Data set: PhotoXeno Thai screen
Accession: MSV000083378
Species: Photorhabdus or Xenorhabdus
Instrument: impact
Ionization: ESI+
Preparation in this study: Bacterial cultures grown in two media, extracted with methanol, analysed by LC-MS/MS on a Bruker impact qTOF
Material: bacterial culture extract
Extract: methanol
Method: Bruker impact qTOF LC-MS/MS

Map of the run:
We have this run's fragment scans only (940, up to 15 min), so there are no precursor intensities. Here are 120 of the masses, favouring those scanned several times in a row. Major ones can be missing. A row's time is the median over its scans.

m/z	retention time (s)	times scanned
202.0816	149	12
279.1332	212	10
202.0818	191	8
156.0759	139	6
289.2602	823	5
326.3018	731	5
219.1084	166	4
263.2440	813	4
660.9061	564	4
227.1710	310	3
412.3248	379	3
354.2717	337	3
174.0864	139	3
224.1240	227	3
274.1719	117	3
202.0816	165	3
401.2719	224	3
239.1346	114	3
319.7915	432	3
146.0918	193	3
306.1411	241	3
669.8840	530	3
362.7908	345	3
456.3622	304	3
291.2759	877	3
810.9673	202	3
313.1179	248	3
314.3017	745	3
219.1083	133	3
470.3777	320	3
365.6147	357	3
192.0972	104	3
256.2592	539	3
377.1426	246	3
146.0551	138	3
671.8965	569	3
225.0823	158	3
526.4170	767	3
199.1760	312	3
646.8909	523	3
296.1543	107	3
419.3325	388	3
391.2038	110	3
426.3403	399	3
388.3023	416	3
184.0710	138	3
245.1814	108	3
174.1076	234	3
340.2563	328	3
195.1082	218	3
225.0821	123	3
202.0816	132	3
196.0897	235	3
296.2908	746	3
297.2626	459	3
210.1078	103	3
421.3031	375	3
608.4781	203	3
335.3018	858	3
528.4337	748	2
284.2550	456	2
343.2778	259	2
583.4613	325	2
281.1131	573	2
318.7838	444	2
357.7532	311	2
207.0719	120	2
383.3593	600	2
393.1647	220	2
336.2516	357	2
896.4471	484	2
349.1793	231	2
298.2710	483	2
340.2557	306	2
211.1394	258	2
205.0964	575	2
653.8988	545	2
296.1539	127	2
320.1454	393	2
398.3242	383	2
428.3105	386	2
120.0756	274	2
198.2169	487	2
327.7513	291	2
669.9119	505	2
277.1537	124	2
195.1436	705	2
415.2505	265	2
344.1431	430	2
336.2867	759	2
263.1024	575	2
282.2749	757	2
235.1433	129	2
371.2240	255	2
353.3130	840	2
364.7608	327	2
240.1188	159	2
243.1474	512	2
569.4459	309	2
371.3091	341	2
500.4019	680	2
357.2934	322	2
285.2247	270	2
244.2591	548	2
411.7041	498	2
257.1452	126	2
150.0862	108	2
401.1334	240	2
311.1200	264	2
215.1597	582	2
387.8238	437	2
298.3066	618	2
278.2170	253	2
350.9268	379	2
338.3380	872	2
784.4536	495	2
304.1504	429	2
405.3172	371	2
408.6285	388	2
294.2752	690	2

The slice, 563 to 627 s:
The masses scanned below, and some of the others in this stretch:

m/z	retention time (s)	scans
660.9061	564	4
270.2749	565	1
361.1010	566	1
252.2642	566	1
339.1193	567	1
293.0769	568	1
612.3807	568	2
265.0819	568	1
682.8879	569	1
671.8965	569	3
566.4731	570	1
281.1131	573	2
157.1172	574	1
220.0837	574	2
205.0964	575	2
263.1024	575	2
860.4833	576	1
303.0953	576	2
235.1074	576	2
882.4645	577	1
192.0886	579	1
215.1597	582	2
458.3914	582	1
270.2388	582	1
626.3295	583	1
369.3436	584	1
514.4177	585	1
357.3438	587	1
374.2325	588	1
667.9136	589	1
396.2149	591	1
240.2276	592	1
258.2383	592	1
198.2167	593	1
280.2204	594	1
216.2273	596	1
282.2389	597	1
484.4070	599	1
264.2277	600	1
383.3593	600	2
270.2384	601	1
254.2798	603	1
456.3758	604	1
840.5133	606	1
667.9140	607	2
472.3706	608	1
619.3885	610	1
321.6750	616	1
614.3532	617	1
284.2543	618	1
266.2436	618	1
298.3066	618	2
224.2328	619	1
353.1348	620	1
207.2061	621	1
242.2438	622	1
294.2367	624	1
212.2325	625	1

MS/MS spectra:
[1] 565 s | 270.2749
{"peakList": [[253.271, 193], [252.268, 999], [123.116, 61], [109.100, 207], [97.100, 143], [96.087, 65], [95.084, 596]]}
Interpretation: Best ion formula, uncertain: C17H36NO+. This scan alone may not settle the call. Confidence 0.75.
Annotated peaks:
m/z 252.268 C17H34N+ (H2O lost)
m/z 123.116 C9H15+
m/z 109.100 C8H13+
m/z 97.100 C7H13+
m/z 95.084 C7H11+

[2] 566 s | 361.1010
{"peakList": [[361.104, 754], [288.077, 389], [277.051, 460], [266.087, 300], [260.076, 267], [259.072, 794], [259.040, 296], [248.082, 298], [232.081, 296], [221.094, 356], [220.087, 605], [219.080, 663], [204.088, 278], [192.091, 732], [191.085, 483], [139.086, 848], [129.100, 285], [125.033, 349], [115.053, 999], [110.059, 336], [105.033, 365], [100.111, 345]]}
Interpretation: C20H18NaO5+; most likely C20H18O5 as [M+Na]+. No structure assigned. This ion alone may not settle the call. Confidence 0.86.
Annotated peaks:
m/z 361.104 C20H18NaO5+ (precursor)
m/z 219.080 C16H11O+
m/z 191.085 C15H11+
m/z 115.053 C9H7+
m/z 105.033 C7H5O+

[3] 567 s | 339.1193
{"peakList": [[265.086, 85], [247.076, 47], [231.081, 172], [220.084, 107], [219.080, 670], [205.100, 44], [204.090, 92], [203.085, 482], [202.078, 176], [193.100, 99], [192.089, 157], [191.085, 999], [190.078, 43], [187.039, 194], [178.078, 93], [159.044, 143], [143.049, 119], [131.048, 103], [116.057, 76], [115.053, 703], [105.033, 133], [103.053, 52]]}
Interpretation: Elutes with scan 2, and together they fit one molecule, C20H18O5, as [M+Na]+ there and [M+H]+ here. So this ion is probably C20H19O5+.
Annotated peaks:
m/z 265.086 C17H13O3+ (C3H6O2 lost)
m/z 247.076 C17H11O2+ (C3H8O3 lost)
m/z 231.081 C17H11O+
m/z 219.080 C16H11O+
m/z 205.100 C16H13+
m/z 203.085 C16H11+
m/z 193.100 C15H13+
m/z 191.085 C15H11+
m/z 187.039 C11H7O3+
m/z 159.044 C10H7O2+
m/z 143.049 C10H7O+
m/z 131.048 C9H7O+
m/z 115.053 C9H7+
m/z 105.033 C7H5O+
m/z 103.053 C8H7+

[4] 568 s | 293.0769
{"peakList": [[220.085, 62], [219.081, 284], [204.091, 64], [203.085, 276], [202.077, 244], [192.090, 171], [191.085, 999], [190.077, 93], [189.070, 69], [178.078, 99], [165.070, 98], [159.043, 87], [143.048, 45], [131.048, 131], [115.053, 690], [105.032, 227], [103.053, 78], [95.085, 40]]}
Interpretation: C18H13O4+; most likely C18H12O4 as [M+H]+. No structure assigned. This scan alone may not settle the call. Confidence 0.78.
Chance of each structure for C18H12O4 [M+H]+:
O=C1OC(=O)C2C1C1OC2(c2ccccc2)c2ccccc21 0.13
Ralfuranone I, O=C(O)C1=C(c2ccccc2)C(=Cc2ccccc2)C(=O)O1 0.11
3,6-diphenylcyclohexane-1,2,4,5-tetrone, O=C1C(=O)C(c2ccccc2)C(=O)C(=O)C1c1ccccc1 0.03
other 0.73
Annotated peaks:
m/z 219.081 C16H11O+ (C2H2O3 lost)
m/z 203.085 C16H11+ (C2H2O4 lost)
m/z 191.085 C15H11+
m/z 189.070 C15H9+
m/z 165.070 C13H9+
m/z 159.043 C10H7O2+
m/z 143.048 C10H7O+
m/z 131.048 C9H7O+
m/z 115.053 C9H7+
m/z 105.032 C7H5O+
m/z 103.053 C8H7+

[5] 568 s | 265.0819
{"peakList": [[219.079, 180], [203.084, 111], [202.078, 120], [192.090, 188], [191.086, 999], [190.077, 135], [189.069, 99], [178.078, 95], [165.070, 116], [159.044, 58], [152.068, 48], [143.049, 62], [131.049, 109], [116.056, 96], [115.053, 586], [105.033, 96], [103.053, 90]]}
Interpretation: C17H13O3+; most likely C17H12O3 as [M+H]+. No structure assigned. Confidence 0.84.
Chance of each structure:
Ralfuranone J, O=C1OC(O)C(c2ccccc2)=C1C(O)c1ccccc1 as [M+H-H2O]+ 0.05
O=C1OC(=O)C(c2ccccc2)=C1Cc1ccccc1 as [M+H]+ 0.04
4,5-diphenylfuran-3-carboxylic acid, O=C(O)c1coc(-c2ccccc2)c1-c1ccccc1 as [M+H]+ 0.03
other 0.88
Annotated peaks:
m/z 219.079 C16H11O+ (CH2O2 lost)
m/z 203.084 C16H11+ (CH2O3 lost)
m/z 191.086 C15H11+ (C2H2O3 lost)
m/z 189.069 C15H9+ (C2H4O3 lost)
m/z 165.070 C13H9+
m/z 159.044 C10H7O2+
m/z 143.049 C10H7O+
m/z 131.049 C9H7O+
m/z 115.053 C9H7+
m/z 105.033 C7H5O+
m/z 103.053 C8H7+

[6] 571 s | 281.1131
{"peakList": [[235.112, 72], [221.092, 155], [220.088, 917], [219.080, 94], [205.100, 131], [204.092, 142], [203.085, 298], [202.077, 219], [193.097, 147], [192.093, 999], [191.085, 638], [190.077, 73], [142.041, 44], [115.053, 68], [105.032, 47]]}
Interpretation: Likely xenofuranone, COC1=C(c2ccccc2)C(Cc2ccccc2)OC1=O (C18H16O3, [M+H]+). This scan alone may not settle the call. Confidence 0.73.
Chance of each structure for C18H16O3 [M+H]+:
xenofuranone, COC1=C(c2ccccc2)C(Cc2ccccc2)OC1=O 0.73
2-methoxy-5,5-diphenylpenta-2,4-dienoic acid, COC(=CC=C(c1ccccc1)c1ccccc1)C(=O)O 0.03
other 0.24
Annotated peaks:
m/z 235.112 C17H15O+ (CH2O2 lost)
m/z 219.080 C16H11O+ (C2H6O2 lost)
m/z 205.100 C16H13+ (C2H4O3 lost)
m/z 203.085 C16H11+ (C2H6O3 lost)
m/z 191.085 C15H11+ (C3H6O3 lost)
m/z 115.053 C9H7+
m/z 105.032 C7H5O+

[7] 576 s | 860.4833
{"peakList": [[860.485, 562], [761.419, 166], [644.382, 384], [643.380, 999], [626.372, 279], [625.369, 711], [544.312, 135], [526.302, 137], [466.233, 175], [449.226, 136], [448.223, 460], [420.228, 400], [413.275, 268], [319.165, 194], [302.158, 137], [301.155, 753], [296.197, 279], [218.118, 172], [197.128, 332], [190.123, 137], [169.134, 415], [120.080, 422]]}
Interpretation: [M+H]+, C46H65N7O9, CC(C)C(NC(=O)Cc1ccccc1)C(=O)NC1C(=O)NC(Cc2ccccc2)C(=O)N2CCCC2C(=O)NC(C(C)C)C(=O)NC(C(C)C)C(=O)NC(C(C)C)C(=O)OC1C, xentrivalpeptide A [level 2] Regioisomers cannot be ruled out by MS2. Compound class: Organic acids and derivatives / Peptidomimetics.
Annotated peaks:
m/z 860.485 C46H66N7O9+ (precursor)
m/z 761.419 C41H57N6O8+ (C5H9NO lost)
m/z 218.118 C13H16NO2+ (*C(=O)C(NC(=O)Cc1ccccc1)C(C)C)
m/z 197.128 C10H17N2O2+
m/z 190.123 C12H16NO+ (*C(NC(=O)Cc1ccccc1)C(C)C)
m/z 169.134 C9H17N2O+
m/z 120.080 C8H10N+ phenylalanine immonium

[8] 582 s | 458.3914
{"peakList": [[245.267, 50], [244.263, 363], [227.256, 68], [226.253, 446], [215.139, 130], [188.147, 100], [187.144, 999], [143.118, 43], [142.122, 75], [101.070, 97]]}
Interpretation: Fragments with one fitting formula: 101.070 C4H9N2O+. Candidate ion formulas, none certain: C25H52N3O4+ 0.14. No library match.

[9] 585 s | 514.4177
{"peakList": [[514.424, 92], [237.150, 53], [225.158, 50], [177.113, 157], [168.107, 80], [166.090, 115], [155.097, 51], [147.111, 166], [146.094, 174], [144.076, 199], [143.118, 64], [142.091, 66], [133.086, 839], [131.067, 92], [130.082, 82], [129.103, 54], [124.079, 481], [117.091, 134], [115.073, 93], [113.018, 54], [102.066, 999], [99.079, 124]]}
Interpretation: C28H56N3O5+; most likely C28H55N3O5 as [M+H]+. No structure assigned. This scan alone may not settle the call. Confidence 0.73.
Annotated peaks:
m/z 514.424 C28H56N3O5+ (precursor)
m/z 225.158 C12H21N2O2+
m/z 147.111 C6H15N2O2+
m/z 146.094 C10H12N+
m/z 144.076 C5H10N3O2+
m/z 143.118 C7H15N2O+
m/z 129.103 C6H13N2O+
m/z 117.091 C6H13O2+
m/z 102.066 C3H8N3O+

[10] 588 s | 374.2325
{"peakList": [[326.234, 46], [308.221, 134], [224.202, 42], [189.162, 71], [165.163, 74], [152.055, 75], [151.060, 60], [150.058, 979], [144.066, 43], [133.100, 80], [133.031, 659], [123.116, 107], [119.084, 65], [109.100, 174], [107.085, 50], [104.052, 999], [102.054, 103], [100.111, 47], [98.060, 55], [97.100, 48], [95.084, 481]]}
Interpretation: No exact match. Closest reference: 3-hydroxylauroyl methionine, CCCCCCCCCC(O)CC(=O)NC(CCSC)C(=O)O ([M+H]+ 348.2203), shifted by +26.0157 (+C2H2). Likely C19H35NO4S, observed as [M+H]+. Likely change: C2H2 more (two carbons and a double bond). The formula is firmer than the structure.
Annotated peaks:
m/z 326.234 C18H32NO4+ (CH4S lost)
m/z 224.202 C14H26NO+
m/z 189.162 C14H21+
m/z 150.058 C5H12NO2S+
m/z 144.066 C6H10NO3+
m/z 133.100 C10H13+
m/z 133.031 C5H9O2S+
m/z 123.116 C9H15+
m/z 119.084 C9H11+
m/z 109.100 C8H13+
m/z 107.085 C8H11+
m/z 104.052 C4H10NS+
m/z 102.054 C4H8NO2+
m/z 98.060 C5H8NO+
m/z 97.100 C7H13+
m/z 95.084 C7H11+

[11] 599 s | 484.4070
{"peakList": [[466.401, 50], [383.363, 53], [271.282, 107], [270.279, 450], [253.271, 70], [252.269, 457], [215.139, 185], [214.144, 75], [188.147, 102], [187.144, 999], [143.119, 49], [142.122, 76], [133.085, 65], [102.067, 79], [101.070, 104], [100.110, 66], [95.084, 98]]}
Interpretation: Fragments with one fitting formula: 101.070 C4H9N2O+, 100.110 C6H14N+. Candidate ion formulas, none certain: C27H54N3O4+ 0.11. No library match.

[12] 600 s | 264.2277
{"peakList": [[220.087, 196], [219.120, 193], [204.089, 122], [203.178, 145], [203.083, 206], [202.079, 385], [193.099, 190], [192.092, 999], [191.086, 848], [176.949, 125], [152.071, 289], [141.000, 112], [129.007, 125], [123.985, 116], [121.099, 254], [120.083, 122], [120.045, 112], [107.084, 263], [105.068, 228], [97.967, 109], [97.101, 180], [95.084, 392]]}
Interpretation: Fragments with one fitting formula: 97.101 C7H13+. No formula scored well. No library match.

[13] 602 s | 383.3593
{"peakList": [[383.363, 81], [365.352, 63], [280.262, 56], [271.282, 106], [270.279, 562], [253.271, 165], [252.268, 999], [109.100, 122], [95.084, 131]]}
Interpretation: Candidate ion formulas, none certain: C23H47N2O2+ 0.89. Top candidate: [M+H]+ of C23H46N2O2. If C23H47N2O2+: fragments: 365.352 C23H45N2O+, 280.262 C18H34NO+, 270.279 C17H36NO+, 252.268 C17H34N+, 109.100 C8H13+, 95.084 C7H11+. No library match.

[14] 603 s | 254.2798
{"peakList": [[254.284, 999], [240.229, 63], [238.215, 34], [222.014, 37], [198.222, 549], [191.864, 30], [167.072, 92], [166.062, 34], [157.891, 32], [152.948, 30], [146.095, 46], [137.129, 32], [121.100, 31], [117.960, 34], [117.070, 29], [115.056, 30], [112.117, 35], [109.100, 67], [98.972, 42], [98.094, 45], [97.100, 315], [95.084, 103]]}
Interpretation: Fragments with one fitting formula: 97.100 C7H13+. Candidate ion formulas, none certain: C17H36N+ 0.25. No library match.

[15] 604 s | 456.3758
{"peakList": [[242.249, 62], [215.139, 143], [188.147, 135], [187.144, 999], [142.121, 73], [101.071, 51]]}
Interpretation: Fragments with one fitting formula: 101.071 C4H9N2O+. Candidate ion formulas, none certain: C25H50N3O4+ 0.20. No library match.

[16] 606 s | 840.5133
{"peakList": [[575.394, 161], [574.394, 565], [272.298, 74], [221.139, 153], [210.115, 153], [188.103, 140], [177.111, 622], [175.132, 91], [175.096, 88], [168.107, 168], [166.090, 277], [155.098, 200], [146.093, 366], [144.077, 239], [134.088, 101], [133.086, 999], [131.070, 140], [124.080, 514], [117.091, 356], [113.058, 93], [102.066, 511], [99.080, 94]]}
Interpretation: C44H70N7O9+; most likely C44H69N7O9 as [M+H]+. No structure assigned. This scan alone may not settle the call. Confidence 0.84.
Chance of each structure for C44H69N7O9 [M+H]+:
Xentrivalpeptide G, CCCCCC(=O)NC(C(=O)NC1C(=O)NC(Cc2ccccc2)C(=O)N2CCCC2C(=O)NC(C(C)C)C(=O)NC(C(C)C)C(=O)NC(C(C)C)C(=O)OC1C)C(C)C 0.21
CC(C)C(NC(=O)CC(C)(C)C)C(=O)NC1C(=O)NC(Cc2ccccc2)C(=O)N2CCCC2C(=O)NC(C(C)C)C(=O)NC(C(C)C)C(=O)NC(C(C)C)C(=O)OC1C 0.09
other 0.70
Annotated peaks:
m/z 175.132 C9H19O3+
m/z 144.077 C5H10N3O2+
m/z 131.070 C6H11O3+
m/z 117.091 C6H13O2+
m/z 102.066 C3H8N3O+
m/z 99.080 C6H11O+

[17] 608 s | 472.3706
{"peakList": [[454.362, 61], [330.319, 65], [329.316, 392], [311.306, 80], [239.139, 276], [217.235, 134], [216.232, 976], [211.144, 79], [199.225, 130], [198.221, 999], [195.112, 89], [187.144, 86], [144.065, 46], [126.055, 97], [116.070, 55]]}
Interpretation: Candidate ion formulas, none certain: C25H50N3O5+ 0.53. Top candidate: [M+H]+ of C25H49N3O5. If C25H50N3O5+: peaks explained: 454.362 C25H48N3O4+, 311.306 C19H39N2O+, 216.232 C13H30NO+, 211.144 C11H19N2O2+, 198.221 C13H28N+, 195.112 C10H15N2O2+, 187.144 C9H19N2O2+, 144.065 C6H10NO3+, 126.055 C6H8NO2+, 116.070 C5H10NO2+. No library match.

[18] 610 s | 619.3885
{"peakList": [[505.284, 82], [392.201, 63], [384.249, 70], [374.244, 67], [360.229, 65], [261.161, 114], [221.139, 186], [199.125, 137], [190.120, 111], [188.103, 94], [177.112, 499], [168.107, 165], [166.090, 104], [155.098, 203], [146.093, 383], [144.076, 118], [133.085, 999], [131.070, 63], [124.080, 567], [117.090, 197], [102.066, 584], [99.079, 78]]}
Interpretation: Best ion formula, uncertain: C28H59O14+. Confidence 0.56.
Annotated peaks:
m/z 505.284 C21H45O13+
m/z 261.161 C20H21+
m/z 221.139 C10H21O5+
m/z 177.112 C8H17O4+
m/z 133.085 C6H13O3+
m/z 131.070 C6H11O3+
m/z 117.090 C6H13O2+
m/z 99.079 C6H11O+

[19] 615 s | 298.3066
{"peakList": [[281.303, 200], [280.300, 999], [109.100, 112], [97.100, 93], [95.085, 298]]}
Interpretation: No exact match. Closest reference: 1-desoxymethylsphinganine (m17:0), CCCCCCCCCCCCCCCC(O)CN ([M+H]+ 272.2948), shifted by +26.0157 (+C2H2). Ion C19H40NO+, neutral C19H39NO. Probably C2H2 more (two carbons and a double bond); the site is not known.
Annotated peaks:
m/z 280.300 C19H38N+ (H2O lost)
m/z 109.100 C8H13+
m/z 97.100 C7H13+
m/z 95.085 C7H11+

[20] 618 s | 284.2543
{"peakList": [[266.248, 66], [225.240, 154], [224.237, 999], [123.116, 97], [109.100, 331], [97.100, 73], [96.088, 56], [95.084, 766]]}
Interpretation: Best ion formula, uncertain: C17H34NO2+. This scan alone may not settle the call. Confidence 0.64.
Annotated peaks:
m/z 266.248 C17H32NO+ (H2O lost)
m/z 224.237 C15H30N+ (C2H4O2 lost)
m/z 123.116 C9H15+
m/z 109.100 C8H13+
m/z 97.100 C7H13+
m/z 95.084 C7H11+

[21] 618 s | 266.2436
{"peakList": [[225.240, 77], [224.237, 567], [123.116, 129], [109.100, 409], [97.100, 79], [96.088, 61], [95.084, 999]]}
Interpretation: Fragments with one fitting formula: 97.100 C7H13+. Candidate ion formulas, none certain: C17H32NO+ 0.27. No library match.

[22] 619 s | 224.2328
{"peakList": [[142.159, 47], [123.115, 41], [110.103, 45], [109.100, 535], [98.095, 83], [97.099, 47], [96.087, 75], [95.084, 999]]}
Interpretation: Best ion formula, uncertain: C15H30N+. Confidence 0.75.
Annotated peaks:
m/z 142.159 C9H20N+ (C6H10 lost)
m/z 123.115 C9H15+
m/z 109.100 C8H13+
m/z 98.095 C6H12N+
m/z 97.099 C7H13+
m/z 95.084 C7H11+

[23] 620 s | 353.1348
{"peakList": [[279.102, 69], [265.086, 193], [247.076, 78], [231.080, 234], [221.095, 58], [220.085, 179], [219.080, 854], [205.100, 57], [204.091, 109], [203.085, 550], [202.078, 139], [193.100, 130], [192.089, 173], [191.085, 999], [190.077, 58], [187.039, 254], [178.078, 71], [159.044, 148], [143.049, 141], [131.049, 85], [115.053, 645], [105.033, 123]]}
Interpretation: C21H21O5+; most likely C21H20O5 as [M+H]+. No structure assigned. Confidence 0.95.
Annotated peaks:
m/z 279.102 C18H15O3+ (C3H6O2 lost)
m/z 265.086 C17H13O3+ (C4H8O2 lost)
m/z 247.076 C17H11O2+
m/z 231.080 C17H11O+
m/z 221.095 C16H13O+
m/z 219.080 C16H11O+
m/z 205.100 C16H13+
m/z 203.085 C16H11+
m/z 193.100 C15H13+
m/z 191.085 C15H11+
m/z 187.039 C11H7O3+
m/z 159.044 C10H7O2+
m/z 143.049 C10H7O+
m/z 131.049 C9H7O+
m/z 115.053 C9H7+
m/z 105.033 C7H5O+

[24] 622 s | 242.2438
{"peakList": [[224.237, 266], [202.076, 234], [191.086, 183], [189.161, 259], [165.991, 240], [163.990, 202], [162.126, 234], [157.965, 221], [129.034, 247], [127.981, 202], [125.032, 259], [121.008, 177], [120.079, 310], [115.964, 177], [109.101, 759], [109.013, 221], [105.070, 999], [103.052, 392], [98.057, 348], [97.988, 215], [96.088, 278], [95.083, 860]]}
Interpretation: Best ion formula, uncertain: C15H32NO+. This ion alone may not settle the call. Some main peaks are unassigned, so the spectrum may be mixed.

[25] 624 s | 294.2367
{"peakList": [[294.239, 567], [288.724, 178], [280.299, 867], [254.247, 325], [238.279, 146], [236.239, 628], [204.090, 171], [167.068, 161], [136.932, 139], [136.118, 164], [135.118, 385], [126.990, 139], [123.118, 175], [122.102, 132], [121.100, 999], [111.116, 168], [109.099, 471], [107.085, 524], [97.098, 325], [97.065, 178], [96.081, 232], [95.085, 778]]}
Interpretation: Best ion formula, uncertain: C16H33NNaO2+. This ion alone may not settle the call. Confidence 0.59.
Annotated peaks:
m/z 294.239 C16H33NNaO2+ (precursor)
m/z 254.247 C16H32NO+ (HNaO lost)
m/z 135.118 C10H15+
m/z 111.116 C8H15+
m/z 107.085 C8H11+
m/z 97.065 C6H9O+
m/z 96.081 C6H10N+
m/z 95.085 C7H11+

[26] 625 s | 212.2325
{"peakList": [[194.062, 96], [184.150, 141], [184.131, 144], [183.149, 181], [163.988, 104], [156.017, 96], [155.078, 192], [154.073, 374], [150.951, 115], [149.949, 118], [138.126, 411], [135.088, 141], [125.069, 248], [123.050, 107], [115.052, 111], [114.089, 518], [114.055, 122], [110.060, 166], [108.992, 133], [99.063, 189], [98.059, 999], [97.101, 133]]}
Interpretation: No formula scored well. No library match.

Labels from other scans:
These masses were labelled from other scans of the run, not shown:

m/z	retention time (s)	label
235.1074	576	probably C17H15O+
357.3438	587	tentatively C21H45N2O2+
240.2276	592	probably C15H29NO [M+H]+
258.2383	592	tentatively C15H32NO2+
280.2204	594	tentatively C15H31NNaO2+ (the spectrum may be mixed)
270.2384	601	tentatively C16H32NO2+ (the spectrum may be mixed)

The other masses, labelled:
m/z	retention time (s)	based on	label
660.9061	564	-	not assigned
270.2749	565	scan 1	tentatively C17H36NO+
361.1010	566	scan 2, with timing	probably [M+Na]+ of the molecule that gives 339.1193 (C20H18O5)
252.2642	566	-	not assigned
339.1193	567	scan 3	probably C20H18O5 [M+H]+
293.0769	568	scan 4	probably C18H12O4 [M+H]+
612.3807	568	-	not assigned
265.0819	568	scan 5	probably C17H12O3 [M+H]+
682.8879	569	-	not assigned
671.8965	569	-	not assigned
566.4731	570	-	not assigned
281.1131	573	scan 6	likely xenofuranone, C18H16O3 [M+H]+
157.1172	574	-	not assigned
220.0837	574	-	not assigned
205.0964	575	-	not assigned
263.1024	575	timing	probably [M+H-H2O]+ of the molecule that gives 281.1131 (likely xenofuranone)
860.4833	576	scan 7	putatively xentrivalpeptide A, C46H65N7O9 [M+H]+
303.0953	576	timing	probably [M+Na]+ of the molecule that gives 281.1131 (likely xenofuranone)
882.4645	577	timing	probably [M+Na]+ of the molecule that gives 860.4833 (putatively xentrivalpeptide A)
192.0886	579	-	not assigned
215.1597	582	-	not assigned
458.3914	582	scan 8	not assigned
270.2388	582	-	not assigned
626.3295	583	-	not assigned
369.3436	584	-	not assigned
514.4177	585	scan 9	probably C28H55N3O5 [M+H]+
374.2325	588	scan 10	probably C19H35NO4S [M+H]+
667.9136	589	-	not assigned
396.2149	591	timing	probably [M+Na]+ of the molecule that gives 374.2325 (C19H35NO4S)
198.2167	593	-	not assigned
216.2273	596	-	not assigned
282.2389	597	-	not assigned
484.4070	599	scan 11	not assigned
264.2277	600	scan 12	not assigned
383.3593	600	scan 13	not assigned
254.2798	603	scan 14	not assigned
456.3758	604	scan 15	not assigned
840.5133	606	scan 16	probably C44H69N7O9 [M+H]+
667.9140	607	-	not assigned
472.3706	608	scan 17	not assigned
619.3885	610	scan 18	tentatively C28H59O14+
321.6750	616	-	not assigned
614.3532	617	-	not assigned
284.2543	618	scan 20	tentatively C17H34NO2+
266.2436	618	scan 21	not assigned
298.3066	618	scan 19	probably C19H39NO [M+H]+
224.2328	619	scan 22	tentatively C15H30N+
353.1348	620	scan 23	probably C21H20O5 [M+H]+
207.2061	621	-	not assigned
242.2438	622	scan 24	tentatively C15H32NO+ (the spectrum may be mixed)
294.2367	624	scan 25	tentatively C16H33NNaO2+
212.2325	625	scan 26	not assigned

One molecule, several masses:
- At 567 s, 2 masses probably come from one molecule, C20H18O5: 339.1193 [M+H]+ and 361.1010 [M+Na]+.
- At 573 s, 3 masses probably come from one molecule, likely xenofuranone (C18H16O3): 281.1131 [M+H]+, 303.0953 [M+Na]+ and 263.1024 [M+H-H2O]+.
- At 576 s, 2 masses probably come from one molecule, putatively xentrivalpeptide A (C46H65N7O9): 860.4833 [M+H]+ and 882.4645 [M+Na]+.
- At 588 s, 2 masses probably come from one molecule, C19H35NO4S: 374.2325 [M+H]+ and 396.2149 [M+Na]+.